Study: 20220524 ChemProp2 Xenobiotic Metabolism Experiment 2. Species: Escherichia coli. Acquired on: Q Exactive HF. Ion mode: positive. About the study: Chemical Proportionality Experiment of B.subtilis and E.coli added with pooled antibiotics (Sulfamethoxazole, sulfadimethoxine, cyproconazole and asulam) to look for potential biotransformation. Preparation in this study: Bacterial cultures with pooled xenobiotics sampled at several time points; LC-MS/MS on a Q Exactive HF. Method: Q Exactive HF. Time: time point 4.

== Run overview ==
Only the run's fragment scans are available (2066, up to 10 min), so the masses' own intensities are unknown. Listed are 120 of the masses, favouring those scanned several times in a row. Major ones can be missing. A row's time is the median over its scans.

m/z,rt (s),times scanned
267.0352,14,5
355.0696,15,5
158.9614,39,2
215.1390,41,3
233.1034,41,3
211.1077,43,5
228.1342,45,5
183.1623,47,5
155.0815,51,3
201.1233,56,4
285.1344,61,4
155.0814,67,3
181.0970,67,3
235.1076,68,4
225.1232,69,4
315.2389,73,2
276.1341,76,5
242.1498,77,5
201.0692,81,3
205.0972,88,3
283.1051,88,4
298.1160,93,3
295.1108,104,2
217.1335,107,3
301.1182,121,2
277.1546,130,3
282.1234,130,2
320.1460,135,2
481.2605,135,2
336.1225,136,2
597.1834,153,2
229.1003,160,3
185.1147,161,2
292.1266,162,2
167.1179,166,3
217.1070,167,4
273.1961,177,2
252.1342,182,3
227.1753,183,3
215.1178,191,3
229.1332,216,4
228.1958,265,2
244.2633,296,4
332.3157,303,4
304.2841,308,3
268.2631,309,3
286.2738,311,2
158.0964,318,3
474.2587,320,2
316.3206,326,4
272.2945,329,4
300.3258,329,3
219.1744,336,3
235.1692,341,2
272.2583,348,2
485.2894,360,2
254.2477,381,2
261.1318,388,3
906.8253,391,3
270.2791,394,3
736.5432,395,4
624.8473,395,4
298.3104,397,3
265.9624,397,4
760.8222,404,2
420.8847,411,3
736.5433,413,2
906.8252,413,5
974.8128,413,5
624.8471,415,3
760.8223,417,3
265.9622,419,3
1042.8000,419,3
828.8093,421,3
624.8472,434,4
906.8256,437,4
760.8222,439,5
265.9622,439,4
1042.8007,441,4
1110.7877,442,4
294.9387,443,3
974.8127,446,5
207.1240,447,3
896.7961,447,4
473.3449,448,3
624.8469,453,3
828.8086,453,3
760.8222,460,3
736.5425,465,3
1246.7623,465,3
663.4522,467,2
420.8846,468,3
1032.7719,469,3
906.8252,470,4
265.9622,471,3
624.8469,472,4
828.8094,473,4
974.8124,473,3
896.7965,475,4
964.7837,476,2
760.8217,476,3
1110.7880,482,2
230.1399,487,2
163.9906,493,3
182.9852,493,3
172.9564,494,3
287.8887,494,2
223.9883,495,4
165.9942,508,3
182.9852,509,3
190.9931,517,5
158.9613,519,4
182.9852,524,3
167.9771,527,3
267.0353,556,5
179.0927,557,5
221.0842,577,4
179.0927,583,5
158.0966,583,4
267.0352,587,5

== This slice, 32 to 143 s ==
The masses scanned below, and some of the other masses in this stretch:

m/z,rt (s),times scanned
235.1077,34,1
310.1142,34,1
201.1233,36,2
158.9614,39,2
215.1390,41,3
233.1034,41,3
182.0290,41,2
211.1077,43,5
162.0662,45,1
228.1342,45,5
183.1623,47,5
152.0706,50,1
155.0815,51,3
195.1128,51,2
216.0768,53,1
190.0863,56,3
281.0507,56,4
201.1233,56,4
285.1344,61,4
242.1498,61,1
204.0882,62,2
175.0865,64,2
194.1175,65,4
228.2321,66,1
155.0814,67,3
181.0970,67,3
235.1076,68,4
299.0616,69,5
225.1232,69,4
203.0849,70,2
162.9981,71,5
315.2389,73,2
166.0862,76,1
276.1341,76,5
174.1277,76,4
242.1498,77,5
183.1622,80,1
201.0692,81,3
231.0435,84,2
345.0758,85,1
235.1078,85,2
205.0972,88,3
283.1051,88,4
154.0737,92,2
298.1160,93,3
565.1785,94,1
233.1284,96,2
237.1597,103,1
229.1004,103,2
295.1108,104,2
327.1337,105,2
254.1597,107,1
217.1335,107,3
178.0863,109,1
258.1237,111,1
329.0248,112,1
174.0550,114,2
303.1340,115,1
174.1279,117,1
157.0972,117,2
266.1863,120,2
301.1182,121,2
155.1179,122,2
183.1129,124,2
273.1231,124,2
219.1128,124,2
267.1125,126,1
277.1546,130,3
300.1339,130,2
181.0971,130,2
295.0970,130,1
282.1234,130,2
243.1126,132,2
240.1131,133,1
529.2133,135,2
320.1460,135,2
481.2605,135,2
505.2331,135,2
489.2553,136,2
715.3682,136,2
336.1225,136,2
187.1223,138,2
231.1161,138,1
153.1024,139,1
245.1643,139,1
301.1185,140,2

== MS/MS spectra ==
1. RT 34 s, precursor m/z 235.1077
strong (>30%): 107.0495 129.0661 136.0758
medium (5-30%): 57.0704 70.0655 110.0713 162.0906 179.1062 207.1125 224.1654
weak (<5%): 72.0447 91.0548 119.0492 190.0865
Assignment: [M+H]+ of C12H14N2O3; a weak lead is cyclo(L-Tyr-Ala), CC1NC(=O)C(Cc2ccc(O)cc2)NC1=O or something close to it.
Peaks:
m/z 207.1125 C11H15N2O2+ (CO lost)
m/z 179.1062 C11H15O2+ (CN2O lost)
m/z 162.0906 C10H12NO+ (C2H3NO2 lost)
m/z 136.0758 C8H10NO+ (C4H5NO2 lost)
m/z 129.0661 C5H9N2O2+
m/z 119.0492 C8H7O+
m/z 107.0495 C7H7O+
m/z 91.0548 C7H7+
m/z 72.0447 C3H6NO+
m/z 70.0655 C4H8N+
m/z 57.0704 C4H9+

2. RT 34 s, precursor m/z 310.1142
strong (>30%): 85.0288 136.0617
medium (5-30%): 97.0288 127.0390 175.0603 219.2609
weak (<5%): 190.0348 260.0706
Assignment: Likely formula C12H15N5O5 ([M+H]+, ion C12H16N5O5+). Class: Purine nucleosides.
Peaks:
m/z 175.0603 C7H11O5+
m/z 136.0617 C5H6N5+
m/z 127.0390 C6H7O3+
m/z 97.0288 C5H5O2+
m/z 85.0288 C4H5O2+
Candidates for C12H15N5O5 [M+H]+, with the chance of each:
CC(=O)OC1C(O)C(CO)OC1n1cnc2c(N)ncnc21 0.24
CC(=O)OC1C(CO)OC(n2cnc3c(N)ncnc32)C1O 0.16
not listed 0.60

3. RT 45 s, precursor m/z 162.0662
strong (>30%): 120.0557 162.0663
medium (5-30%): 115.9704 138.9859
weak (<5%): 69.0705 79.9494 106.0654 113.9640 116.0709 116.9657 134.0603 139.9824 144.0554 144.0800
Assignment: Likely formula C8H7N3O ([M+H]+, ion C8H8N3O+).
Peaks:
m/z 162.0663 precursor
m/z 144.0554 C8H6N3+ (H2O lost)
m/z 120.0557 C6H6N3+ (C2H2O lost)
Candidates for C8H7N3O [M+H]+, with the chance of each:
1-(2H-pyrazolo[3,4-b]pyridin-3-yl)ethanone, CC(=O)c1[nH]nc2ncccc12 0.09
4-Acetylimidazo[4,5-c]pyridine, CC(=O)c1nccc2nc[nH]c12 0.04
not listed 0.87

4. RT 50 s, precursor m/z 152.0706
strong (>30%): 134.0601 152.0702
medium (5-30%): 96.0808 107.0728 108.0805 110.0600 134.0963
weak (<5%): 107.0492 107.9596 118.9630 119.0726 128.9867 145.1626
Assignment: Likely formula C8H9NO2 ([M+H]+, ion C8H10NO2+).
Peaks:
m/z 152.0702 precursor
m/z 134.0601 C8H8NO+ (H2O lost)
m/z 110.0600 C6H8NO+ (C2H2O lost)
m/z 108.0805 C7H10N+ (CO2 lost)
m/z 107.0728 C7H9N+•
m/z 107.0492 C7H7O+ (CH3NO lost)
m/z 96.0808 C6H10N+ (C2O2 lost)

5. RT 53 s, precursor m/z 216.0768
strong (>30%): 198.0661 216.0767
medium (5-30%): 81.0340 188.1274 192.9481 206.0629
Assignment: Likely formula C11H9N3O2 ([M+H]+, ion C11H10N3O2+).
Peaks:
m/z 216.0767 precursor
m/z 198.0661 C11H8N3O+ (H2O lost)
m/z 81.0340 C5H5O+
Candidates for C11H9N3O2 [M+H]+, with the chance of each:
Pirquinozol, O=c1[nH]c2ccccc2c2cc(CO)nn12 0.15
O=C(Nc1ccccc1O)c1cccnn1 (in silico) 0.04
N-(3-hydroxy-2-pyridinyl)pyridine-3-carboxamide, O=C(Nc1ncccc1O)c1cccnc1 0.03
not listed 0.78

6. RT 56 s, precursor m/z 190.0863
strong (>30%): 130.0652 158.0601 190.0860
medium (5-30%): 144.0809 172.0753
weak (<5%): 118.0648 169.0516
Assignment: Tentatively 1-(1H-indol-3-yl)-2-methoxyethanone, COCC(=O)c1c[nH]c2ccccc12 (C11H11NO2, [M+H]+).
Peaks:
m/z 190.0860 precursor
m/z 172.0753 C11H10NO+ (H2O lost)
m/z 158.0601 C10H8NO+ (CH4O lost)
m/z 144.0809 C10H10N+ (CH2O2 lost)
m/z 130.0652 C9H8N+ (C2H4O2 lost)
Candidates for C11H11NO2 [M+H]+, with the chance of each:
1-(1H-indol-3-yl)-2-methoxyethanone, COCC(=O)c1c[nH]c2ccccc12 0.59
Indole-3-propionic acid, O=C(O)CCc1c[nH]c2ccccc12 0.03
not listed 0.38

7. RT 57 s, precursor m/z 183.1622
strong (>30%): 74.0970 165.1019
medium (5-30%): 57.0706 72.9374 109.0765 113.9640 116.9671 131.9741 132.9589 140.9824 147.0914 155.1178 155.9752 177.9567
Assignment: Small ions: 109.0765 C6H9N2+, 74.0970 C4H12N+.

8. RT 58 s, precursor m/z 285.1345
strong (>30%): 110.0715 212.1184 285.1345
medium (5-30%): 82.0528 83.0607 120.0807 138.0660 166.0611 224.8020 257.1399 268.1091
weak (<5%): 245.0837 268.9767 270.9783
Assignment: [M+H]+ of C15H16N4O2; probably CYCLO(-HIS-PHE), O=C1NC(Cc2cnc[nH]2)C(=O)NC1Cc1ccccc1 or a near isomer.
Peaks:
m/z 285.1345 precursor
m/z 268.1091 C15H14N3O2+ (NH3 lost)
m/z 257.1399 C14H17N4O+ (CO lost)
m/z 212.1184 C13H14N3+ (C2H3NO2 lost)
m/z 166.0611 C7H8N3O2+
m/z 138.0660 C6H8N3O+
m/z 120.0807 C8H10N+
m/z 110.0715 C5H8N3+
m/z 83.0607 C4H7N2+

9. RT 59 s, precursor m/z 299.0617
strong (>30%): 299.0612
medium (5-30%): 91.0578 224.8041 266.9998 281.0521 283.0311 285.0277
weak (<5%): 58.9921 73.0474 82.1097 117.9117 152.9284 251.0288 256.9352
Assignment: Likely metal adduct ion.

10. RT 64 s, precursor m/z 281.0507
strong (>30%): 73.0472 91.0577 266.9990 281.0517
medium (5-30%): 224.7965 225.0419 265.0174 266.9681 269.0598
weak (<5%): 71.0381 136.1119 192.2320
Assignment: Likely siloxane background ion.

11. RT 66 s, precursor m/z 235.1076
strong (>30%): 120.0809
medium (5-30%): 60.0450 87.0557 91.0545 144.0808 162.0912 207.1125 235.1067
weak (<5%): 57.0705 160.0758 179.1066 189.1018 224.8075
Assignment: [M+H]+ of C12H14N2O3; a weak lead is CYCLO(-PHE-SER), O=C1NC(Cc2ccccc2)C(=O)NC1CO or something close to it.
Peaks:
m/z 235.1067 precursor
m/z 207.1125 C11H15N2O2+ (CO lost)
m/z 179.1066 C11H15O2+ (CN2O lost)
m/z 162.0912 C10H12NO+ (C2H3NO2 lost)
m/z 160.0758 C10H10NO+ (C2H5NO2 lost)
m/z 144.0808 C10H10N+ (C2H5NO3 lost)
m/z 120.0809 C8H10N+
m/z 91.0545 C7H7+
m/z 87.0557 C3H7N2O+
m/z 60.0450 C2H6NO+

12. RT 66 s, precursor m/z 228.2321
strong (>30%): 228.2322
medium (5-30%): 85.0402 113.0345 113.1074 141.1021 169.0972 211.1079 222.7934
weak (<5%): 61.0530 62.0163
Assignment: Not annotated.

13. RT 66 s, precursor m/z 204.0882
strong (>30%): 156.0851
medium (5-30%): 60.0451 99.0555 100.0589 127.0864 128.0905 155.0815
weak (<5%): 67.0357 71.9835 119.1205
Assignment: The ion is C8H15N2O2S+. What was isolated is the M+1 isotope of that ion.

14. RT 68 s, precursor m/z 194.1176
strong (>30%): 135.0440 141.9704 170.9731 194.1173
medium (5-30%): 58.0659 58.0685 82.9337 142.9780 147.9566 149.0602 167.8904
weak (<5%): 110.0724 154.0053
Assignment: Likely formula C11H15NO2 ([M+H]+, ion C11H16NO2+). A better scan would help confirm this.
Peaks:
m/z 194.1173 precursor
m/z 149.0602 C9H9O2+ (C2H7N lost)
m/z 135.0440 C8H7O2+ (C3H9N lost)
m/z 58.0659 C3H8N+

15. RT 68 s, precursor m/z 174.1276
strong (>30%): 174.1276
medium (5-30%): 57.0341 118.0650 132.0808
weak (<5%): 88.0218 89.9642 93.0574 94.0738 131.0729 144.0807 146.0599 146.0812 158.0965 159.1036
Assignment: Likely 2,2,4-Trimethyl-1,2-dihydroquinoline, CC1=CC(C)(C)Nc2ccccc21 (C12H15N, [M+H]+).
Peaks:
m/z 174.1276 precursor
m/z 159.1036 C11H13N+•
m/z 158.0965 C11H12N+ (CH4 lost)
m/z 144.0807 C10H10N+ (C2H6 lost)
m/z 132.0808 C9H10N+ (C3H6 lost)
m/z 131.0729 C9H9N+•
m/z 118.0650 C8H8N+ (C4H8 lost)
m/z 93.0574 C6H7N+•
Candidates for C12H15N [M+H]+, with the chance of each:
2,2,4-Trimethyl-1,2-dihydroquinoline, CC1=CC(C)(C)Nc2ccccc21 0.74
not listed 0.26

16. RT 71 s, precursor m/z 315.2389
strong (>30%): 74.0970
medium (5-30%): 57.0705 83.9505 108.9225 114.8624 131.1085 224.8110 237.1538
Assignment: Candidate ion formulas, none certain: C15H31N4O3+, score 0.11. Small ions: 74.0970 C4H12N+.

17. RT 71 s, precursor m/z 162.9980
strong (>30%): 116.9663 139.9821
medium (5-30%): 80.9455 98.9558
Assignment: Likely inorganic or metal-containing ion.

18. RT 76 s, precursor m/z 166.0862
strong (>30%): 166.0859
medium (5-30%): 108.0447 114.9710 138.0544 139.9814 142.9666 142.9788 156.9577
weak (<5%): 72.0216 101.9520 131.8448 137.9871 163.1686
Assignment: The ion is C9H12NO2+. A better scan would help confirm this.

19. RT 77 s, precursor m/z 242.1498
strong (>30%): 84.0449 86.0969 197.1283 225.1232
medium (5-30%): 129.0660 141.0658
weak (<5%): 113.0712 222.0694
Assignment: [M+H]+ of C11H19N3O3; a weak lead is CC(C)CC1NC(=O)C(CCC(N)=O)NC1=O or something close to it.
Peaks:
m/z 225.1232 C11H17N2O3+ (NH3 lost)
m/z 197.1283 C10H17N2O2+ (CH3NO lost)
m/z 141.0658 C6H9N2O2+
m/z 129.0660 C5H9N2O2+
m/z 86.0969 C5H12N+
m/z 84.0449 C4H6NO+

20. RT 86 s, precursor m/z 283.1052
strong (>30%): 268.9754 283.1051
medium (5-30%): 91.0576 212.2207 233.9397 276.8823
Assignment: The ion is C14H16N2NaO3+. Another ion of the same compound would help confirm this. Some main peaks are unassigned, so the spectrum may be mixed.

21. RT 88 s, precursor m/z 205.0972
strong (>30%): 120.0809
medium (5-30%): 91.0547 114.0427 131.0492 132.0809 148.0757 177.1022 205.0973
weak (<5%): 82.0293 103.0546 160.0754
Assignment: [M+H]+ of C11H12N2O2; a weak lead is O=C1CNC(=O)C(Cc2ccccc2)N1 or something close to it.
Peaks:
m/z 205.0973 precursor
m/z 177.1022 C10H13N2O+ (CO lost)
m/z 160.0754 C10H10NO+ (CH3NO lost)
m/z 148.0757 C9H10NO+ (C2H3NO lost)
m/z 132.0809 C9H10N+ (C2H3NO2 lost)
m/z 131.0492 C9H7O+ (C2H6N2O lost)
m/z 120.0809 C8H10N+ (C3H3NO2 lost)
m/z 91.0547 C7H7+

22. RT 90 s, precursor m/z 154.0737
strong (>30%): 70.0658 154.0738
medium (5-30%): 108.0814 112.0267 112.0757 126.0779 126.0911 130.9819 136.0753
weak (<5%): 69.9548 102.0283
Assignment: Losses from the precursor: C3H6 to 112.0267. Small ions: 112.0757 C6H10NO+.

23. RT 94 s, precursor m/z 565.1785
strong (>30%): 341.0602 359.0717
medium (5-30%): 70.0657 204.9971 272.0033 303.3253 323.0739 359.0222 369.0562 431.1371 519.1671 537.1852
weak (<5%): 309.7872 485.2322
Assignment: Losses from the precursor: CO to 537.1852. Small ions: 70.0657 C4H8N+.

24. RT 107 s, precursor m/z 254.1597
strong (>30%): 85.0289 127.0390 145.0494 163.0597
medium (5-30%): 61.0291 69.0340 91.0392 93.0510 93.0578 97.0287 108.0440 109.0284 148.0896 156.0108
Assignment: Likely formula C10H20O6 ([M+NH4]+, ion C10H24NO6+).
Peaks:
m/z 127.0390 C6H7O3+
m/z 109.0284 C6H5O2+
m/z 97.0287 C5H5O2+
m/z 91.0392 C3H7O3+
m/z 85.0289 C4H5O2+
m/z 69.0340 C4H5O+
m/z 61.0291 C2H5O2+
Candidates for C10H20O6 [M+NH4]+, with the chance of each:
Butyl-a-glucopyranoside, CCCCOC1OC(CO)C(O)C(O)C1O 0.29
2-butan-2-yloxy-6-(hydroxymethyl)oxane-3,4,5-triol, CCC(C)OC1OC(CO)C(O)C(O)C1O 0.09
2-(hydroxymethyl)-6-(2-methylpropoxy)oxane-3,4,5-triol, CC(C)COC1OC(CO)C(O)C(O)C1O 0.07
n-butyl-beta-d-fructopyranoside, CCCCOC1(CO)OCC(O)C(O)C1O 0.03
not listed 0.52

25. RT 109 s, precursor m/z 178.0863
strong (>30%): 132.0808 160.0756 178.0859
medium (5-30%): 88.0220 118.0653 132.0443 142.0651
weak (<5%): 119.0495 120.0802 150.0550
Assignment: Likely formula C10H11NO2 ([M+H]+, ion C10H12NO2+).
Peaks:
m/z 178.0859 precursor
m/z 160.0756 C10H10NO+ (H2O lost)
m/z 142.0651 C10H8N+ (2 H2O lost)
m/z 132.0808 C9H10N+ (CH2O2 lost)
m/z 132.0443 C8H6NO+ (C2H6O lost)
m/z 119.0495 C8H7O+ (C2H5NO lost)
m/z 118.0653 C8H8N+ (C2H4O2 lost)
Candidates for C10H11NO2 [M+H]+, with the chance of each:
3-(2-hydroxyethyl)-1,3-dihydroindol-2-one, O=C1Nc2ccccc2C1CCO 0.09
3-hydroxy-1,3,4,5-tetrahydro-1-benzazepin-2-one, O=C1Nc2ccccc2CCC1O 0.08
3a-Hydroxyfuroindoline, OC12CCOC1Nc1ccccc12 0.04
CC1c2ccccc2NC(=O)C1O (in silico) 0.03
not listed 0.76

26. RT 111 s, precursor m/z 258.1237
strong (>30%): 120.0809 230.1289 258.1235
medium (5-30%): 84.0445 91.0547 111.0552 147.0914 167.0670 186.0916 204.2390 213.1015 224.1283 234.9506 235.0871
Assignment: The ion is C14H16N3O2+.
Peaks:
m/z 258.1235 precursor
m/z 230.1289 C13H16N3O+ (CO lost)
m/z 213.1015 C13H13N2O+ (CH3NO lost)
m/z 186.0916 C12H12NO+ (C2H4N2O lost)
m/z 147.0914 C9H11N2+
m/z 120.0809 C8H10N+
m/z 111.0552 C5H7N2O+
m/z 91.0547 C7H7+
m/z 84.0445 C4H6NO+

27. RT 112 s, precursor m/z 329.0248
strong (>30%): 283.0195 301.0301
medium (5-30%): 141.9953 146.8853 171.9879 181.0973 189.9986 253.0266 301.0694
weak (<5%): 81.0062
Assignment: Best formula C11H8N2O10 as [M+H]+; not identified further.
Peaks:
m/z 301.0301 C10H9N2O9+ (CO lost)
m/z 283.0195 C10H7N2O8+ (CH2O2 lost)
m/z 189.9986 C5H4NO7+

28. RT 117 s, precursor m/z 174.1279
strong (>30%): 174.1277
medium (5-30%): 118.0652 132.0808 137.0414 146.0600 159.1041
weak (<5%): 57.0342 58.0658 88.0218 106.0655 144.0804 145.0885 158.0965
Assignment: Likely 2,2,4-Trimethyl-1,2-dihydroquinoline, CC1=CC(C)(C)Nc2ccccc21 (C12H15N, [M+H]+).
Peaks:
m/z 174.1277 precursor
m/z 159.1041 C11H13N+•
m/z 158.0965 C11H12N+ (CH4 lost)
m/z 145.0885 C10H11N+•
m/z 144.0804 C10H10N+ (C2H6 lost)
m/z 132.0808 C9H10N+ (C3H6 lost)
m/z 118.0652 C8H8N+ (C4H8 lost)
m/z 106.0655 C7H8N+ (C5H8 lost)
m/z 58.0658 C3H8N+
Candidates for C12H15N [M+H]+, with the chance of each:
2,2,4-Trimethyl-1,2-dihydroquinoline, CC1=CC(C)(C)Nc2ccccc21 0.83
not listed 0.17

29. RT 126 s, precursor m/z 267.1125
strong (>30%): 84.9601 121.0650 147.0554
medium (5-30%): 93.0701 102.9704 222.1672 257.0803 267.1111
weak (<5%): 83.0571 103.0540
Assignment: Likely formula C16H14N2O2 ([M+H]+, ion C16H15N2O2+). A better scan would help confirm this.
Peaks:
m/z 267.1111 precursor
m/z 147.0554 C8H7N2O+
m/z 121.0650 C8H9O+
m/z 93.0701 C7H9+
Candidates for C16H14N2O2 [M+H]+, with the chance of each:
O=c1c2ccccc2ncn1CCc1ccc(O)cc1 (in silico) 0.11
3-[2-(4-hydroxyphenyl)ethylimino]-1H-indol-2-one, O=C1Nc2ccccc2C1=NCCc1ccc(O)cc1 0.05
4-(2-quinazolin-4-yloxyethyl)phenol, Oc1ccc(CCOc2ncnc3ccccc23)cc1 0.03
not listed 0.81

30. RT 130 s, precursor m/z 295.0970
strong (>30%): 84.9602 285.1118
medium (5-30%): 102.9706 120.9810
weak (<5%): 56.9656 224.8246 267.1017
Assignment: Probably not a sample metabolite as such: calcium adduct ion, CaC12H19N2O4+.

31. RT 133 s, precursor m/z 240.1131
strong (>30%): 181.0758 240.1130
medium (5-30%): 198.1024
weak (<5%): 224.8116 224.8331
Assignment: Likely formula C14H13N3O ([M+H]+, ion C14H14N3O+).
Peaks:
m/z 240.1130 precursor
m/z 198.1024 C12H12N3+ (C2H2O lost)
m/z 181.0758 C12H9N2+ (C2H5NO lost)

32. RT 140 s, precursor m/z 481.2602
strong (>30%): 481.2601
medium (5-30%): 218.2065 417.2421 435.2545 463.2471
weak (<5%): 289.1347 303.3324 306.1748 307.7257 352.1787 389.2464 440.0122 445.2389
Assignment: Losses from the precursor: 2 H2O to 445.2389, CH2O2 to 435.2545.

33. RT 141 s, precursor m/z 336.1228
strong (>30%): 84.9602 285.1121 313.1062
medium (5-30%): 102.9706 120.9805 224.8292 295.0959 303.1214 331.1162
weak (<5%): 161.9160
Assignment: Probably not a sample metabolite as such: calcium adduct ion, CaC14H22N3O4+.

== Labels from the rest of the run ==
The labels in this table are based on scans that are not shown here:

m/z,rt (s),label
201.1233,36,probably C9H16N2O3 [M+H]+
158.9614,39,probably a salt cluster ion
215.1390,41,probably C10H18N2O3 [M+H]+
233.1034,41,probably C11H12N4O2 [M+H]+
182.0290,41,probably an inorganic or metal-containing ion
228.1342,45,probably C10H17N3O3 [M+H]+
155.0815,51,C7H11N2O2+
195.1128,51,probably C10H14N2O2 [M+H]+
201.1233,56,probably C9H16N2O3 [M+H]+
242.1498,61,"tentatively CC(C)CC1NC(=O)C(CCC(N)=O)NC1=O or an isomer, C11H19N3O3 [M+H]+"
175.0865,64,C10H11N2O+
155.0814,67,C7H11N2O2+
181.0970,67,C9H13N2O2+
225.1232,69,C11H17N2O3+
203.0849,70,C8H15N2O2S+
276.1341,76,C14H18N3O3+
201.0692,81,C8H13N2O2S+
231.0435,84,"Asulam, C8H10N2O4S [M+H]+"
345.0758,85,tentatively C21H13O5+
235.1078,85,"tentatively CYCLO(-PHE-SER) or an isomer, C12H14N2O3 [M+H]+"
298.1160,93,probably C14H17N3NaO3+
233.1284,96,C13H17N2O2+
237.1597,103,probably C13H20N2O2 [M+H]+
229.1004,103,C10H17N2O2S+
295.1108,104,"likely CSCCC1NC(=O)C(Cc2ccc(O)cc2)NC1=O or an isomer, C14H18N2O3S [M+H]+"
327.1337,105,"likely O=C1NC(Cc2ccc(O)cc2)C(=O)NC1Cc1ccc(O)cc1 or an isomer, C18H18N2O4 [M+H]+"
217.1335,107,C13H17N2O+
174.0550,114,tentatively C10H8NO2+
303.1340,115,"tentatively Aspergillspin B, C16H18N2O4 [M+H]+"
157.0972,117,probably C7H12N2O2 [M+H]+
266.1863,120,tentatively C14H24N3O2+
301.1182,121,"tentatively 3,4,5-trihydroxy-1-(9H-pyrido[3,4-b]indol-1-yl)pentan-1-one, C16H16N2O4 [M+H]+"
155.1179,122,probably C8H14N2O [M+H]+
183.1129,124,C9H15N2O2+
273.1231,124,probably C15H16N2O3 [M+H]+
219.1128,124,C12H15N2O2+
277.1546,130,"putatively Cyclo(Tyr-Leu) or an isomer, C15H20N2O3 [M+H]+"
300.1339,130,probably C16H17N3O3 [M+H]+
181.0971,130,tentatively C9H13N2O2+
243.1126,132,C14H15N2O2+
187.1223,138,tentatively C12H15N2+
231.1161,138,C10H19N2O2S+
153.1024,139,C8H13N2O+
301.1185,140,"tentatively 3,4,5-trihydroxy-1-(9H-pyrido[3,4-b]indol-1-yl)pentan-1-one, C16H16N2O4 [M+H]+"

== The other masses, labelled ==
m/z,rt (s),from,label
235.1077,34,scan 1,"tentatively cyclo(L-Tyr-Ala) or an isomer, C12H14N2O3 [M+H]+"
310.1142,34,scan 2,probably C12H15N5O5 [M+H]+
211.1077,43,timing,probably [M+H-NH3]+ of the molecule that gives 228.1342 (C10H17N3O3)
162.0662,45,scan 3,probably C8H7N3O [M+H]+
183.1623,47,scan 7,unassigned
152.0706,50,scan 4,probably C8H9NO2 [M+H]+
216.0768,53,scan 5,probably C11H9N3O2 [M+H]+
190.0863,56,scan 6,"tentatively 1-(1H-indol-3-yl)-2-methoxyethanone, C11H11NO2 [M+H]+"
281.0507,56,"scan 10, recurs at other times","probably a siloxane background ion (perhaps background, or a peak's tail)"
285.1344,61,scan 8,"likely CYCLO(-HIS-PHE) or an isomer, C15H16N4O2 [M+H]+"
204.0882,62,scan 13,perhaps an isotope peak of C8H15N2O2S+
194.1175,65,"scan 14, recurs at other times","probably C11H15NO2 [M+H]+ (perhaps background, or a peak's tail)"
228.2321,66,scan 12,unassigned
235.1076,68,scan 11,"tentatively CYCLO(-PHE-SER) or an isomer, C12H14N2O3 [M+H]+"
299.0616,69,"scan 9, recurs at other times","probably a metal adduct ion (perhaps background, or a peak's tail)"
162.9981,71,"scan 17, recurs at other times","probably an inorganic or metal-containing ion (perhaps background, or a peak's tail)"
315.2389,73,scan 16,unassigned
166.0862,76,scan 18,probably C9H12NO2+
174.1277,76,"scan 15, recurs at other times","likely 2,2,4-Trimethyl-1,2-dihydroquinoline, C12H15N [M+H]+, usually a lab contaminant (perhaps background, or a peak's tail)"
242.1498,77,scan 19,"tentatively CC(C)CC1NC(=O)C(CCC(N)=O)NC1=O or an isomer, C11H19N3O3 [M+H]+"
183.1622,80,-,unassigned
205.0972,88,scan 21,"tentatively O=C1CNC(=O)C(Cc2ccccc2)N1 or an isomer, C11H12N2O2 [M+H]+"
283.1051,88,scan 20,probably C14H16N2NaO3+ (the spectrum may be mixed)
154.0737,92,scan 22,unassigned
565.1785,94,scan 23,unassigned
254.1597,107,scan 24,probably C10H20O6 [M+NH4]+
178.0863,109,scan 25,probably C10H11NO2 [M+H]+
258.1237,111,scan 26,C14H16N3O2+
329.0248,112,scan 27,probably C11H8N2O10 [M+H]+
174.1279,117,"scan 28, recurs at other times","likely 2,2,4-Trimethyl-1,2-dihydroquinoline, C12H15N [M+H]+, usually a lab contaminant (perhaps background, or a peak's tail)"
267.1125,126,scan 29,probably C16H14N2O2 [M+H]+
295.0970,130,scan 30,probably a calcium adduct ion
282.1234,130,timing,probably [M+H-H2O]+ of the molecule that gives 300.1339 (C16H17N3O3)
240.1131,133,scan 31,probably C14H13N3O [M+H]+
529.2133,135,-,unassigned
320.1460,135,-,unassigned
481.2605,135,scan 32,unassigned
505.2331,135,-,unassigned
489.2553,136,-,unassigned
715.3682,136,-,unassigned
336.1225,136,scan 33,probably a calcium adduct ion
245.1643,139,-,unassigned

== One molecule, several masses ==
- At 45 s, 2 masses probably come from one molecule, C10H17N3O3: 228.1342 [M+H]+ and 211.1077 [M+H-NH3]+.
- At 130 s, 2 masses probably come from one molecule, C16H17N3O3: 300.1339 [M+H]+ and 282.1234 [M+H-H2O]+.